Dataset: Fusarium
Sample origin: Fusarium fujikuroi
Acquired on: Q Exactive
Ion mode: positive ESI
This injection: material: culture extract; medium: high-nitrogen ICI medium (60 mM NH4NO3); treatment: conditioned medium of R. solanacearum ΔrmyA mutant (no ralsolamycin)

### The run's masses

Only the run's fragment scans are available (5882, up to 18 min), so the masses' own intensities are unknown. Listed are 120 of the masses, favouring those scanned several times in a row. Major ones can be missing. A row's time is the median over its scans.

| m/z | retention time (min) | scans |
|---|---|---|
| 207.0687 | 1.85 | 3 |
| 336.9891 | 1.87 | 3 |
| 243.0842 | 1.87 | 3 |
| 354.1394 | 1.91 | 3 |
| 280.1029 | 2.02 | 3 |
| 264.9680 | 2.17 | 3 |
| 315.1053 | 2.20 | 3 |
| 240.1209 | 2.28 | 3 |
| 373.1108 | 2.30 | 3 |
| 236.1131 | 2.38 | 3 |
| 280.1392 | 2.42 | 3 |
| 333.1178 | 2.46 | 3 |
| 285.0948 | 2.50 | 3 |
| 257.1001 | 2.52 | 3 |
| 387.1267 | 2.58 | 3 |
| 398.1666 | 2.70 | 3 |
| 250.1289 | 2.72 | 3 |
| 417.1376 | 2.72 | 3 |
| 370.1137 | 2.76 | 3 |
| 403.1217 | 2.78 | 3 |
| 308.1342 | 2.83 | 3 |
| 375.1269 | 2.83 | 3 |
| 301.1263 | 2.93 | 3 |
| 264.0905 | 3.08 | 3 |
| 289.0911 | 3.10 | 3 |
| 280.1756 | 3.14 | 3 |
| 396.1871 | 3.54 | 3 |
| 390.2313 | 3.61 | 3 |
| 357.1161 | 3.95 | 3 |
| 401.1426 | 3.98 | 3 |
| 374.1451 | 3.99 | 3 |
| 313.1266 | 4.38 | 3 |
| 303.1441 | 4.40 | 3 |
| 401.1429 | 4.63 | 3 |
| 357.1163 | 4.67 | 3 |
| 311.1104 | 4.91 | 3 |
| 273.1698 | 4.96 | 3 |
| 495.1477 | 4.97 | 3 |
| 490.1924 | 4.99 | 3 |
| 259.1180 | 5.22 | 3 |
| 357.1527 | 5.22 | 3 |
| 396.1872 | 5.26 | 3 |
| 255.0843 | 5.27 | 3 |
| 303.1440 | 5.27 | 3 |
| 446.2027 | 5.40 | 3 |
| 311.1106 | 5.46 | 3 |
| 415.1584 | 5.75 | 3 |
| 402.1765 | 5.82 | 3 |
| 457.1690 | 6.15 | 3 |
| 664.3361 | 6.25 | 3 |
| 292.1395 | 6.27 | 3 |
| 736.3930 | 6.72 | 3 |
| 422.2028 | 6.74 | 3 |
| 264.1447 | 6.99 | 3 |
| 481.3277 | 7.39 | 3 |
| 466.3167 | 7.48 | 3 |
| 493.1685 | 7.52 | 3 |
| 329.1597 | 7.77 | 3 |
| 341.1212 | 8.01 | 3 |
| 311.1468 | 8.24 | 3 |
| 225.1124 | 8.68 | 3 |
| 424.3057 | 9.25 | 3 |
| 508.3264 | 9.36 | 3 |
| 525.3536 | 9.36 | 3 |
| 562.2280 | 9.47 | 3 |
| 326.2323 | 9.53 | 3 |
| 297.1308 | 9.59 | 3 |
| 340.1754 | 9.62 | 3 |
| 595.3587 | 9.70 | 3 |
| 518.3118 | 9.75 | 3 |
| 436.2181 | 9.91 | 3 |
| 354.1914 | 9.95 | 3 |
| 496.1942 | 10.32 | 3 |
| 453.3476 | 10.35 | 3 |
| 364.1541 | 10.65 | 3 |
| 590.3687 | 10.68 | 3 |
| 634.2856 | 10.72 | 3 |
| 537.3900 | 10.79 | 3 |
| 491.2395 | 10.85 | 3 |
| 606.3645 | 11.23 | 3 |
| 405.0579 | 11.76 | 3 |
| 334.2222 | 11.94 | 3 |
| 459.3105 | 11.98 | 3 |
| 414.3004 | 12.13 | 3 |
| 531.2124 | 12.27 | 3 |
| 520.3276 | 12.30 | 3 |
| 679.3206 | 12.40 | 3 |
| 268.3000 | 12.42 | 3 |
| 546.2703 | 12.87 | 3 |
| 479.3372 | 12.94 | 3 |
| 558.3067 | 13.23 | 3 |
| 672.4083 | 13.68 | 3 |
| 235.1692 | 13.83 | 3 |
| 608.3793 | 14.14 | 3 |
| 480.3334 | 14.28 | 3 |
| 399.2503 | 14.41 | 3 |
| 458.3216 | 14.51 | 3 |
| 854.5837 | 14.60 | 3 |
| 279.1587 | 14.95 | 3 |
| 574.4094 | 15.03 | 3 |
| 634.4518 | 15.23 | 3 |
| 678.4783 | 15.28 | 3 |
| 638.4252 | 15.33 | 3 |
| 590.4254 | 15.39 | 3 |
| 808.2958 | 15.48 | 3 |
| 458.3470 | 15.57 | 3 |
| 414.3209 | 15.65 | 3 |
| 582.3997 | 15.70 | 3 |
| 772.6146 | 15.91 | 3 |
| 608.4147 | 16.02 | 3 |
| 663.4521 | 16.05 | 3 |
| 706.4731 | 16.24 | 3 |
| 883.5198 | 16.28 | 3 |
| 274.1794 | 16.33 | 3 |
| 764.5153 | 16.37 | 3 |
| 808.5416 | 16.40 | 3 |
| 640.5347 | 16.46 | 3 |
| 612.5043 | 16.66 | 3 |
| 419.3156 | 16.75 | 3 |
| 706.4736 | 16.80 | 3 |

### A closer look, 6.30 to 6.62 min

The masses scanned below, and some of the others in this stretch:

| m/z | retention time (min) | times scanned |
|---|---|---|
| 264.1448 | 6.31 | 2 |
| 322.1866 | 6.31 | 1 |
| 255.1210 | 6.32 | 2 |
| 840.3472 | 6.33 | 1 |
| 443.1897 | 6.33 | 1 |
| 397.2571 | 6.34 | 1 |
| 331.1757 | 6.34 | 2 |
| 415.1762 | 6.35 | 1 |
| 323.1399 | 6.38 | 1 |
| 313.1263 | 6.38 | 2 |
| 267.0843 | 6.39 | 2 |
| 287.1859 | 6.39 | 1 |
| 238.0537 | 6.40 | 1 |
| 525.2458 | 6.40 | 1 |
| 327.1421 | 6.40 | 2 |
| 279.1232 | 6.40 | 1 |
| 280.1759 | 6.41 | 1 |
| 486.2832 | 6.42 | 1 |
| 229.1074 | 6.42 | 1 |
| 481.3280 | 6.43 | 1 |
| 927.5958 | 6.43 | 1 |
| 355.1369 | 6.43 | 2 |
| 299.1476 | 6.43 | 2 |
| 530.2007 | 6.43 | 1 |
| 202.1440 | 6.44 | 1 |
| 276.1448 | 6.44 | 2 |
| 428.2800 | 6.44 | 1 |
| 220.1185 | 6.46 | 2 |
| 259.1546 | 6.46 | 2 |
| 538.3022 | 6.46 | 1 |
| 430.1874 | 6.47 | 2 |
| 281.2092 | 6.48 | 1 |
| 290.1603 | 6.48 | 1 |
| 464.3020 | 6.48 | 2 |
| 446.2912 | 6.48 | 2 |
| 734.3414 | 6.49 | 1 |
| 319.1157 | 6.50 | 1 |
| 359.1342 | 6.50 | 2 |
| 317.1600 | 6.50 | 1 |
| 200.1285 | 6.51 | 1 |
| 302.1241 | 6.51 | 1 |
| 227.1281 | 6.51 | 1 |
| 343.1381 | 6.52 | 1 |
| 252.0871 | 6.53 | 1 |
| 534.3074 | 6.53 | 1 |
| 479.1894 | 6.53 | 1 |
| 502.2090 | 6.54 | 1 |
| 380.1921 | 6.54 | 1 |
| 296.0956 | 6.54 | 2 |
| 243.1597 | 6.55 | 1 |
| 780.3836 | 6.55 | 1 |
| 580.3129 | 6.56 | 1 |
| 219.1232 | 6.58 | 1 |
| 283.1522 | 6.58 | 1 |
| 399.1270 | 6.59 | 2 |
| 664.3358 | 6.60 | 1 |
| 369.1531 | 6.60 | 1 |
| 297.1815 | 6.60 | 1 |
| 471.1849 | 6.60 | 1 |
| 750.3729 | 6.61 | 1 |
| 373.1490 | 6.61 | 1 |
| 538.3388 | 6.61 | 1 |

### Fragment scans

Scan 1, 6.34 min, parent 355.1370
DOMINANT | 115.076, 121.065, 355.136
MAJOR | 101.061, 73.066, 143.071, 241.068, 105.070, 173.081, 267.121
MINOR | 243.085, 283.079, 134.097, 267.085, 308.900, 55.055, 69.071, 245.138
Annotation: Low-mass fragments fit 134.097 C9H12N+, 105.070 C8H9+, 101.061 C5H9O2+, 73.066 C4H9O+, 69.071 C5H9+, 55.055 C4H7+. Ranked ion formulas (unconfirmed): C15H24NaO8+, score 0.18. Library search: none.

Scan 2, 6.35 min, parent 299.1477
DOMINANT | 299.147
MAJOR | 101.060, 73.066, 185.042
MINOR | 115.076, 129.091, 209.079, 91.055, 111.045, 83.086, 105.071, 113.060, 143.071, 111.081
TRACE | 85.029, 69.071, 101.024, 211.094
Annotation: Low-mass fragments fit 105.071 C8H9+, 101.060 C5H9O2+, 101.024 C4H5O3+, 91.055 C7H7+, 85.029 C4H5O2+, 83.086 C6H11+, 73.066 C4H9O+, 69.071 C5H9+. Often a marker: 91.055 (benzyl or tropylium); isomers are possible. No confident formula. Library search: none.

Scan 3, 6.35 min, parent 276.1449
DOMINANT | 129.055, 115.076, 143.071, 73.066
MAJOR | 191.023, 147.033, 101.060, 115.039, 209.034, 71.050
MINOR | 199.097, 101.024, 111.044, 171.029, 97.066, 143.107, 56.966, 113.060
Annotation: Best ion formula, uncertain: C12H22NO6+.
Annotated peaks: 199.097 C10H15O4+ (C2H7NO2 lost); 143.107 C8H15O2+ (C4H7NO4 lost); 129.055 C6H9O3+ (C6H13NO3 lost); 115.076 C6H11O2+ (C6H11NO4 lost); 115.039 C5H7O3+ (C7H15NO3 lost); 113.060 C6H9O2+ (C6H13NO4 lost); 111.044 C6H7O2+ (C6H15NO4 lost); 101.060 C5H9O2+ (C7H13NO4 lost); 101.024 C4H5O3+ (C8H17NO3 lost); 97.066 C6H9O+ (C6H13NO5 lost); 73.066 C4H9O+; 71.050 C4H7O+

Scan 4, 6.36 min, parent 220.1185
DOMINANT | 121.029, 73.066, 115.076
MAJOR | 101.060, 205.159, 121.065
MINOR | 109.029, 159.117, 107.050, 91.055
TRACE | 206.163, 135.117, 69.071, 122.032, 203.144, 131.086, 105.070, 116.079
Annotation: Low-mass fragments fit 101.060 C5H9O2+, 73.066 C4H9O+, 69.071 C5H9+. No confident formula. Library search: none.

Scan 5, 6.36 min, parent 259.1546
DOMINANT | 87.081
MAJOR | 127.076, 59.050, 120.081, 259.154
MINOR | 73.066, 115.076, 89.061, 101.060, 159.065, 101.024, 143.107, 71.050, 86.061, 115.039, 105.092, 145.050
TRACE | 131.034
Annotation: Low-mass fragments fit 120.081 C8H10N+, 115.039 C5H7O3+, 105.092 C5H13O2+, 101.060 C5H9O2+, 101.024 C4H5O3+, 89.061 C4H9O2+, 87.081 C5H11O+, 86.061 C4H8NO+, 73.066 C4H9O+, 71.050 C4H7O+, 59.050 C3H7O+. Often a marker: 120.081 (phenylalanine immonium), 89.061 (polyethylene glycol unit); isomers are possible. No confident formula. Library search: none.

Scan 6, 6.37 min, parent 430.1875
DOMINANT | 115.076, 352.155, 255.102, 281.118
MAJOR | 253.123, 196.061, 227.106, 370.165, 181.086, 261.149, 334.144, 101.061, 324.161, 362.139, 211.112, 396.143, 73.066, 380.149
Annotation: Reads as metal adduct ion.

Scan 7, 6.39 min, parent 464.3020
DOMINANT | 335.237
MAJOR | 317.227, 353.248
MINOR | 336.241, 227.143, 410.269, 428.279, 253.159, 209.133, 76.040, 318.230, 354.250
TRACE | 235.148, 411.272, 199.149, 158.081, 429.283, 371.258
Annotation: Tentatively 7-oxo-glycodeoxycholate, CC(CCC(=O)NCC(=O)O)C1CCC2C3C(=O)CC4CC(O)CCC4(C)C3CC(O)C12C (C26H41NO6, [M+H]+). Class: Steroids and steroid derivatives.
Annotated peaks: 428.279 C26H38NO4+ (2 H2O lost); 410.269 C26H36NO3+ (3 H2O lost); 371.258 C24H35O3+ (C2H7NO3 lost); 353.248 C24H33O2+; 335.237 C24H31O+; 317.227 C24H29+; 253.159 C18H21O+; 235.148 C18H19+; 227.143 C16H19O+; 209.133 C16H17+; 199.149 C15H19+; 158.081 C7H12NO3+; 76.040 C2H6NO2+
Structure candidates for C26H41NO6 [M+H]+, most likely first: 7-oxo-glycodeoxycholate, CC(CCC(=O)NCC(=O)O)C1CCC2C3C(=O)CC4CC(O)CCC4(C)C3CC(O)C12C 55%; none of these 45%

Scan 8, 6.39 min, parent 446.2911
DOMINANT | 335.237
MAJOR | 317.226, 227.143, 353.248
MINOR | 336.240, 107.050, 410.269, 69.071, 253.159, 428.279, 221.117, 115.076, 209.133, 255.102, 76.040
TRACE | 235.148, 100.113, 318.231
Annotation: Elutes with scan 7, and the two masses fit one molecule, C26H41NO6, as [M+H]+ there and [M+H-H2O]+ here. The ion is then C26H40NO5+.
Annotated peaks: 428.279 C26H38NO4+ (H2O lost); 410.269 C26H36NO3+ (2 H2O lost); 353.248 C24H33O2+ (C2H7NO3 lost); 335.237 C24H31O+; 317.226 C24H29+; 253.159 C18H21O+ (C8H19NO4 lost); 235.148 C18H19+; 227.143 C16H19O+; 221.117 C13H17O3+; 209.133 C16H17+; 115.076 C6H11O2+; 107.050 C7H7O+; 100.113 C6H14N+; 76.040 C2H6NO2+; 69.071 C5H9+

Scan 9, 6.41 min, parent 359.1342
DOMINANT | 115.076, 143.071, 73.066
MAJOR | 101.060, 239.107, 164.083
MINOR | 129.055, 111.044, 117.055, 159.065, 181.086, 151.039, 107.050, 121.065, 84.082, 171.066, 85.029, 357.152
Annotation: Low-mass fragments fit 117.055 C5H9O3+, 101.060 C5H9O2+, 85.029 C4H5O2+, 84.082 C5H10N+, 73.066 C4H9O+. Often a marker: 84.082 (lysine or pipecolate immonium); isomers are possible. Ranked ion formulas (unconfirmed): C17H19N4O5+, score 0.41. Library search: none.

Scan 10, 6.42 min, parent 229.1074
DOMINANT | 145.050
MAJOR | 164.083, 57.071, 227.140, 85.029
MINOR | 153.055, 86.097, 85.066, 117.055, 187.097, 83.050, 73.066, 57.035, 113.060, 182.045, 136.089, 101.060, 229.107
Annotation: Neutral losses: C2H2O to 187.097, C6H10O4 to 83.050. Low-mass fragments fit 117.055 C5H9O3+, 86.097 C5H12N+, 85.066 C5H9O+, 85.029 C4H5O2+, 83.050 C5H7O+, 73.066 C4H9O+, 57.071 C4H9+, 57.035 C3H5O+. Often a marker: 86.097 (leucine or isoleucine immonium); isomers are possible. No confident formula. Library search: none.

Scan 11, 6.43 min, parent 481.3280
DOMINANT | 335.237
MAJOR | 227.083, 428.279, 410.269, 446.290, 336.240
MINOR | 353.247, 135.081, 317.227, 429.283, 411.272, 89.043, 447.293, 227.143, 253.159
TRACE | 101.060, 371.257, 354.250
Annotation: Elutes with scan 7, and the two masses fit one molecule, C26H41NO6, as [M+H]+ there and [M+NH4]+ here. So this ion is probably C26H45N2O6+.
Annotated peaks: 446.290 C26H40NO5+ (H2O + NH3 lost); 428.279 C26H38NO4+ (2 H2O + NH3 lost); 410.269 C26H36NO3+; 335.237 C24H31O+; 317.227 C24H29+; 253.159 C18H21O+; 227.143 C16H19O+; 227.083 C13H11N2O2+; 135.081 C9H11O+; 101.060 C5H9O2+
Structure candidates for C26H41NO6 [M+NH4]+, most likely first: 7-oxo-glycodeoxycholate, CC(CCC(=O)NCC(=O)O)C1CCC2C3C(=O)CC4CC(O)CCC4(C)C3CC(O)C12C 60%; none of these 40%

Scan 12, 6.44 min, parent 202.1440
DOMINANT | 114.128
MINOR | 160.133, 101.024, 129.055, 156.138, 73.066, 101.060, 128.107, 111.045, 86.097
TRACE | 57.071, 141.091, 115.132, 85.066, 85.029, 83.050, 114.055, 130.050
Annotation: C10H20NO3+; most likely C10H19NO3 as [M+H]+. No structure assigned. Class: Carboxylic acids and derivatives.
Annotated peaks: 160.133 C8H18NO2+ (C2H2O lost); 156.138 C9H18NO+ (CH2O2 lost); 141.091 C8H13O2+ (C2H7NO lost); 129.055 C6H9O3+ (C4H11N lost); 128.107 C7H14NO+ (C3H6O2 lost); 114.128 C7H16N+ (C3H4O3 lost); 114.055 C5H8NO2+ (C5H12O lost); 111.045 C6H7O2+; 101.060 C5H9O2+ (C5H11NO lost); 101.024 C4H5O3+ (C6H15N lost); 86.097 C5H12N+ (C5H8O3 lost); 85.066 C5H9O+ (C5H11NO2 lost); 85.029 C4H5O2+ (C6H15NO lost); 83.050 C5H7O+ (C5H13NO2 lost); 73.066 C4H9O+ (C6H11NO2 lost); 57.071 C4H9+ (C6H11NO3 lost)
Structure candidates for C10H19NO3 [M+H]+, most likely first: N-Acetylaminooctanoic acid, CCCCCCC(NC(C)=O)C(=O)O 16%; none of these 84%

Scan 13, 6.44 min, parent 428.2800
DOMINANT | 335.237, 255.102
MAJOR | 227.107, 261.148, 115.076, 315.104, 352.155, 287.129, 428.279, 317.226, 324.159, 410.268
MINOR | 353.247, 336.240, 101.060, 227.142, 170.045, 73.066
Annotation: Tentatively 7-oxo-glycodeoxycholate, CC(CCC(=O)NCC(=O)O)C1CCC2C3C(=O)CC4CC(O)CCC4(C)C3CC(O)C12C or a related isomer (C26H41NO6, [M+H-2H2O]+). Class: Steroids and steroid derivatives.
Annotated peaks: 428.279 C26H38NO4+ (precursor); 410.268 C26H36NO3+ (H2O lost); 353.247 C24H33O2+ (C2H5NO2 lost); 335.237 C24H31O+ (C2H7NO3 lost); 317.226 C24H29+; 287.129 C17H19O4+ (C9H19N lost); 261.148 C16H21O3+ (C10H17NO lost); 255.102 C16H15O3+ (C10H23NO lost); 227.107 C15H15O2+; 170.045 C7H8NO4+; 115.076 C6H11O2+; 101.060 C5H9O2+; 73.066 C4H9O+

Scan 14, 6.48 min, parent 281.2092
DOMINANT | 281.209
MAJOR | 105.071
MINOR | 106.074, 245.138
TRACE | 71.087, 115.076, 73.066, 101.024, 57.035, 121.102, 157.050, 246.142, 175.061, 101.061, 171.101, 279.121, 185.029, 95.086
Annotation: Low-mass fragments fit 71.087 C5H11+. No confident formula. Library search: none.

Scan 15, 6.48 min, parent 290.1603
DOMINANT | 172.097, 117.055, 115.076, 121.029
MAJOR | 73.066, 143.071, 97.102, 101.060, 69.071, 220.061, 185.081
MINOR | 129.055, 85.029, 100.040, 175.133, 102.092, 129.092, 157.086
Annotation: Best ion formula, uncertain: C13H24NO6+.
Annotated peaks: 185.081 C9H13O4+ (C4H11NO2 lost); 175.133 C9H19O3+ (C4H5NO3 lost); 172.097 C8H14NO3+ (C5H10O3 lost); 157.086 C8H13O3+ (C5H11NO3 lost); 129.092 C7H13O2+ (C6H11NO4 lost); 129.055 C6H9O3+ (C7H15NO3 lost); 121.029 C7H5O2+; 117.055 C5H9O3+ (C8H15NO3 lost); 115.076 C6H11O2+ (C7H13NO4 lost); 102.092 C5H12NO+ (C8H12O5 lost); 101.060 C5H9O2+ (C8H15NO4 lost); 100.040 C4H6NO2+ (C9H18O4 lost); 97.102 C7H13+ (C6H11NO6 lost); 85.029 C4H5O2+; 73.066 C4H9O+; 69.071 C5H9+

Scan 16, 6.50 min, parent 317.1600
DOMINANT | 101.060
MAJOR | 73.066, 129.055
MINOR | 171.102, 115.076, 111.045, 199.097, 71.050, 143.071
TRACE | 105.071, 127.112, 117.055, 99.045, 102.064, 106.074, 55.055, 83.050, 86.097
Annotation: Neutral losses: C6H10O4 to 171.102. Ranked ion formulas (unconfirmed): C15H25O7+, score 0.67; C16H21N4O3+, score 0.32. Top candidate: [M+H]+ of C15H24O7. Assuming C15H25O7+: fragment formulas: 199.097 C10H15O4+, 171.102 C9H15O3+, 129.055 C6H9O3+, 127.112 C8H15O+, 117.055 C5H9O3+, 115.076 C6H11O2+, 111.045 C6H7O2+, 105.071 C8H9+, 101.060 C5H9O2+, 99.045 C5H7O2+, 83.050 C5H7O+, 73.066 C4H9O+, 71.050 C4H7O+, 55.055 C4H7+. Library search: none.

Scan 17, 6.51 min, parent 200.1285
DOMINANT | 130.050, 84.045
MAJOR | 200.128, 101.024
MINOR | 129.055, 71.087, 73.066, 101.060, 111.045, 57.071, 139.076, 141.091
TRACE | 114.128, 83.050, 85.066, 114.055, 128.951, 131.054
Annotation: Neutral losses: C5H7NO3 to 71.087. Low-mass fragments fit 130.050 C5H8NO3+, 114.128 C7H16N+, 114.055 C5H8NO2+, 101.060 C5H9O2+, 101.024 C4H5O3+, 85.066 C5H9O+, 84.045 C4H6NO+, 83.050 C5H7O+, 73.066 C4H9O+, 71.087 C5H11+, 57.071 C4H9+. Often a marker: 84.045 (glutamate or glutamine fragment); isomers are possible. No confident formula. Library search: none.

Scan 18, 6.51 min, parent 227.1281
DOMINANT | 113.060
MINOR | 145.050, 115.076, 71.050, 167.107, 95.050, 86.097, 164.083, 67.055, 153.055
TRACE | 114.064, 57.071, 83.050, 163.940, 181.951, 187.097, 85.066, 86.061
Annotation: Neutral losses: C2H4O2 to 167.107. Low-mass fragments fit 95.050 C6H7O+, 86.097 C5H12N+, 85.066 C5H9O+, 83.050 C5H7O+, 71.050 C4H7O+, 67.055 C5H7+, 57.071 C4H9+. Often a marker: 86.097 (leucine or isoleucine immonium); isomers are possible. No confident formula. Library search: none.

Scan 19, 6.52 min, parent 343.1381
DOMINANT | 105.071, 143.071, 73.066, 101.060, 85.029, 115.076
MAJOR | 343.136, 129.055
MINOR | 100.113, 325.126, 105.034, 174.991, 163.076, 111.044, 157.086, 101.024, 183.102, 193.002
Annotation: Best ion formula, uncertain: C16H23O8+. A better scan would help confirm this.
Annotated peaks: 343.136 C16H23O8+ (precursor); 183.102 C10H15O3+ (C6H8O5 lost); 163.076 C10H11O2+ (C6H12O6 lost); 157.086 C8H13O3+ (C8H10O5 lost); 129.055 C6H9O3+; 115.076 C6H11O2+; 111.044 C6H7O2+; 105.071 C8H9+; 105.034 C7H5O+; 101.060 C5H9O2+; 101.024 C4H5O3+; 85.029 C4H5O2+; 73.066 C4H9O+

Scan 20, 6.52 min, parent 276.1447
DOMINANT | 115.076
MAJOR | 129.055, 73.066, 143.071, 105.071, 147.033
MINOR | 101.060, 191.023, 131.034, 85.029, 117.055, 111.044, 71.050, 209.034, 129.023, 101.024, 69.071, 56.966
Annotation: Best ion formula, uncertain: C12H22NO6+.
Annotated peaks: 131.034 C5H7O4+ (C7H15NO2 lost); 129.055 C6H9O3+ (C6H13NO3 lost); 117.055 C5H9O3+ (C7H13NO3 lost); 115.076 C6H11O2+ (C6H11NO4 lost); 111.044 C6H7O2+ (C6H15NO4 lost); 105.071 C8H9+; 101.060 C5H9O2+ (C7H13NO4 lost); 101.024 C4H5O3+ (C8H17NO3 lost); 85.029 C4H5O2+ (C8H17NO4 lost); 73.066 C4H9O+; 71.050 C4H7O+; 69.071 C5H9+

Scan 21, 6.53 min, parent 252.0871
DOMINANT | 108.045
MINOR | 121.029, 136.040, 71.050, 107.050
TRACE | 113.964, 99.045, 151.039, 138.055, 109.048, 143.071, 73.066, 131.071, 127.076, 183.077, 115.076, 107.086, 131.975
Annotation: Ranked ion formulas (unconfirmed): C12H14NO5+, score 0.71. Top candidate: [M+H]+ of C12H13NO5. Assuming C12H14NO5+: fragment formulas: 151.039 C8H7O3+, 138.055 C7H8NO2+, 136.040 C7H6NO2+, 131.071 C6H11O3+, 127.076 C7H11O2+, 121.029 C7H5O2+, 108.045 C6H6NO+, 107.050 C7H7O+, 99.045 C5H7O2+, 73.066 C4H9O+, 71.050 C4H7O+. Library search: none.

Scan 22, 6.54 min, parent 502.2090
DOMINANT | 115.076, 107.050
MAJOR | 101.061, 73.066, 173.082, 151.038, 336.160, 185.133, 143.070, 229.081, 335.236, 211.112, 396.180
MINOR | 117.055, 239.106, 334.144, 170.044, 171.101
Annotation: Low-mass fragments fit 117.055 C5H9O3+, 107.050 C7H7O+, 101.061 C5H9O2+, 73.066 C4H9O+. Ranked ion formulas (unconfirmed): C26H32NO9+, score 0.25. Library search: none.

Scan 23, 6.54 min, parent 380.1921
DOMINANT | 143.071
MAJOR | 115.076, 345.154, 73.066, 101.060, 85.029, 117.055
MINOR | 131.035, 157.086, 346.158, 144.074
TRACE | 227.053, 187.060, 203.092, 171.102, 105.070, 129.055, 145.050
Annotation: C16H30NO9+; most likely C16H26O9 as [M+NH4]+. No structure assigned.
Annotated peaks: 345.154 C16H25O8+ (H2O + NH3 lost); 203.092 C9H15O5+ (C7H15NO4 lost); 187.060 C8H11O5+ (C8H19NO4 lost); 171.102 C9H15O3+; 157.086 C8H13O3+; 145.050 C6H9O4+; 131.035 C5H7O4+; 129.055 C6H9O3+; 117.055 C5H9O3+; 115.076 C6H11O2+; 105.070 C8H9+; 101.060 C5H9O2+; 85.029 C4H5O2+; 73.066 C4H9O+

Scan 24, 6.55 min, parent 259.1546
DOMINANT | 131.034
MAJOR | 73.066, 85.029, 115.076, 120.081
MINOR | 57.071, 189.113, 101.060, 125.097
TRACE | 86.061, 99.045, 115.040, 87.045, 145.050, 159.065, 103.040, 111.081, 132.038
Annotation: Low-mass fragments fit 120.081 C8H10N+, 115.040 C5H7O3+, 103.040 C4H7O3+, 101.060 C5H9O2+, 99.045 C5H7O2+, 87.045 C4H7O2+, 86.061 C4H8NO+, 85.029 C4H5O2+, 73.066 C4H9O+, 57.071 C4H9+. Often a marker: 120.081 (phenylalanine immonium); isomers are possible. No confident formula. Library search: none.

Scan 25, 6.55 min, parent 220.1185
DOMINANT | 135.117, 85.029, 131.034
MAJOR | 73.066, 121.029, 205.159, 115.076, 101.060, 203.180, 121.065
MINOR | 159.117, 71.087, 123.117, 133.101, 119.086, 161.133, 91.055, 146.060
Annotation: Low-mass fragments fit 101.060 C5H9O2+, 85.029 C4H5O2+, 73.066 C4H9O+, 71.087 C5H11+. No confident formula. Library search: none.

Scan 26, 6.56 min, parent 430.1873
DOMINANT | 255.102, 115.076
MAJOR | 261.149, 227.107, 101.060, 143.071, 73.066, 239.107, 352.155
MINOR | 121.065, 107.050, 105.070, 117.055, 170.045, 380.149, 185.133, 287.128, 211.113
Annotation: Reads as metal adduct ion.

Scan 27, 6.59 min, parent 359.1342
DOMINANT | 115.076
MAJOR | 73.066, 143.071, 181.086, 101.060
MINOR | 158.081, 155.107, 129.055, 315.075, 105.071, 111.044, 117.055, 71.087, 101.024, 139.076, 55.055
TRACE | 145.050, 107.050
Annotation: C16H23O9+; most likely C16H22O9 as [M+H]+. No structure assigned.
Annotated peaks: 181.086 C10H13O3+ (C6H10O6 lost); 155.107 C9H15O2+; 145.050 C6H9O4+; 139.076 C8H11O2+; 129.055 C6H9O3+; 117.055 C5H9O3+; 115.076 C6H11O2+; 111.044 C6H7O2+; 107.050 C7H7O+; 105.071 C8H9+; 101.060 C5H9O2+; 101.024 C4H5O3+; 73.066 C4H9O+; 71.087 C5H11+; 55.055 C4H7+

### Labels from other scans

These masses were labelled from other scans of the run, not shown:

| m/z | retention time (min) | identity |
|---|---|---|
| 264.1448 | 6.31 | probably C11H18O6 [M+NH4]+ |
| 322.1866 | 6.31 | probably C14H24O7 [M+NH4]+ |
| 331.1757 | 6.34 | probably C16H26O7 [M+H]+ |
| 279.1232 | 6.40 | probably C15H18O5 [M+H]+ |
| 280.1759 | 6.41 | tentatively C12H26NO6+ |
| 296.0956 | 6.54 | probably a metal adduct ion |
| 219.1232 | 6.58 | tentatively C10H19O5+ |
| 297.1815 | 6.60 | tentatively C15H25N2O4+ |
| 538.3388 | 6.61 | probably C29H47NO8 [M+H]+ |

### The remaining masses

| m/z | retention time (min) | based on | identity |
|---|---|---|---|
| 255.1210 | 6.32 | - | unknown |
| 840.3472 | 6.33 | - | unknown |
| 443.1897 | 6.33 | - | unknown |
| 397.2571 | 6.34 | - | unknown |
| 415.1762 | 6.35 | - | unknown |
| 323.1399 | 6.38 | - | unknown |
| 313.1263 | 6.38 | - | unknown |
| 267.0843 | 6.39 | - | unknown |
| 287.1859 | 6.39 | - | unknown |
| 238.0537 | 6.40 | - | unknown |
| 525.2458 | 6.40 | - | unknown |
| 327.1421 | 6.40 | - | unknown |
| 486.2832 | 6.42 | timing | probably [M+Na]+ of the molecule that gives 464.3020 (tentatively 7-oxo-glycodeoxycholate) |
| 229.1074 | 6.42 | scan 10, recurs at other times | unknown (perhaps background, or a peak's tail) |
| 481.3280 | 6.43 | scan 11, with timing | probably [M+NH4]+ of the molecule that gives 464.3020 (tentatively 7-oxo-glycodeoxycholate) |
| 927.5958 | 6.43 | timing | probably [2M+H]+ of the molecule that gives 464.3020 (tentatively 7-oxo-glycodeoxycholate) |
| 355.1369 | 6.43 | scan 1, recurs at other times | unknown (perhaps background, or a peak's tail) |
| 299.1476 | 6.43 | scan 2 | unknown |
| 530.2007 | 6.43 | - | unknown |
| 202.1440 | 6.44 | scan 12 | probably C10H19NO3 [M+H]+ |
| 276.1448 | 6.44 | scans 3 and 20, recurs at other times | tentatively C12H22NO6+ (perhaps background, or a peak's tail) |
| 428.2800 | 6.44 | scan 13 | tentatively 7-oxo-glycodeoxycholate or an isomer, C26H41NO6 [M+H-2H2O]+ |
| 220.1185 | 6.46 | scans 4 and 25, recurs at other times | unknown (perhaps background, or a peak's tail) |
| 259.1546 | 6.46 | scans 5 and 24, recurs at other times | unknown (perhaps background, or a peak's tail) |
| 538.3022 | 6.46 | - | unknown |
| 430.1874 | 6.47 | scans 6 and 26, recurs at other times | probably a metal adduct ion (perhaps background, or a peak's tail) |
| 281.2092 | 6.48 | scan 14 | unknown |
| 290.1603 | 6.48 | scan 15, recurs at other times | tentatively C13H24NO6+ (perhaps background, or a peak's tail) |
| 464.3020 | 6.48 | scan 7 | tentatively 7-oxo-glycodeoxycholate, C26H41NO6 [M+H]+ |
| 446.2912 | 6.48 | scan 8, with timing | probably [M+H-H2O]+ of the molecule that gives 464.3020 (tentatively 7-oxo-glycodeoxycholate) |
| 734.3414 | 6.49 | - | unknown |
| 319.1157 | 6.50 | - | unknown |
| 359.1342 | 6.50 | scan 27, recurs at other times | probably C16H22O9 [M+H]+ (perhaps background, or a peak's tail) |
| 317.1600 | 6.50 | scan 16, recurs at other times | unknown (perhaps background, or a peak's tail) |
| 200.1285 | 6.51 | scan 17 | unknown |
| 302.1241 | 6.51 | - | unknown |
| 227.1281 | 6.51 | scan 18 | unknown |
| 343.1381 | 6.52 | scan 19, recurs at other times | tentatively C16H23O8+ (perhaps background, or a peak's tail) |
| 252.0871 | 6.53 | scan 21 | unknown |
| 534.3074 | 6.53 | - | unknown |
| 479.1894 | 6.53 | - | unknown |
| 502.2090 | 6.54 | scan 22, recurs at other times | unknown (perhaps background, or a peak's tail) |
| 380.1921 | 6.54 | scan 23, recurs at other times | probably C16H26O9 [M+NH4]+ (perhaps background, or a peak's tail) |
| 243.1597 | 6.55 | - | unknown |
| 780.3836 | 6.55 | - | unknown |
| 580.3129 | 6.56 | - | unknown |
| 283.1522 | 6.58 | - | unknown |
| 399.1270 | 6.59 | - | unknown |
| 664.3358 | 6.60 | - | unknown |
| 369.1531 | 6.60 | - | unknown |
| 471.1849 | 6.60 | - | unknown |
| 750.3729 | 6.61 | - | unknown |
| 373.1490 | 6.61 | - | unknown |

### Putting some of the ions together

- At 6.48 min, 5 masses probably come from one molecule, tentatively 7-oxo-glycodeoxycholate (C26H41NO6): 464.3020 [M+H]+, 486.2832 [M+Na]+, 481.3280 [M+NH4]+, 446.2912 [M+H-H2O]+ and 927.5958 [2M+H]+.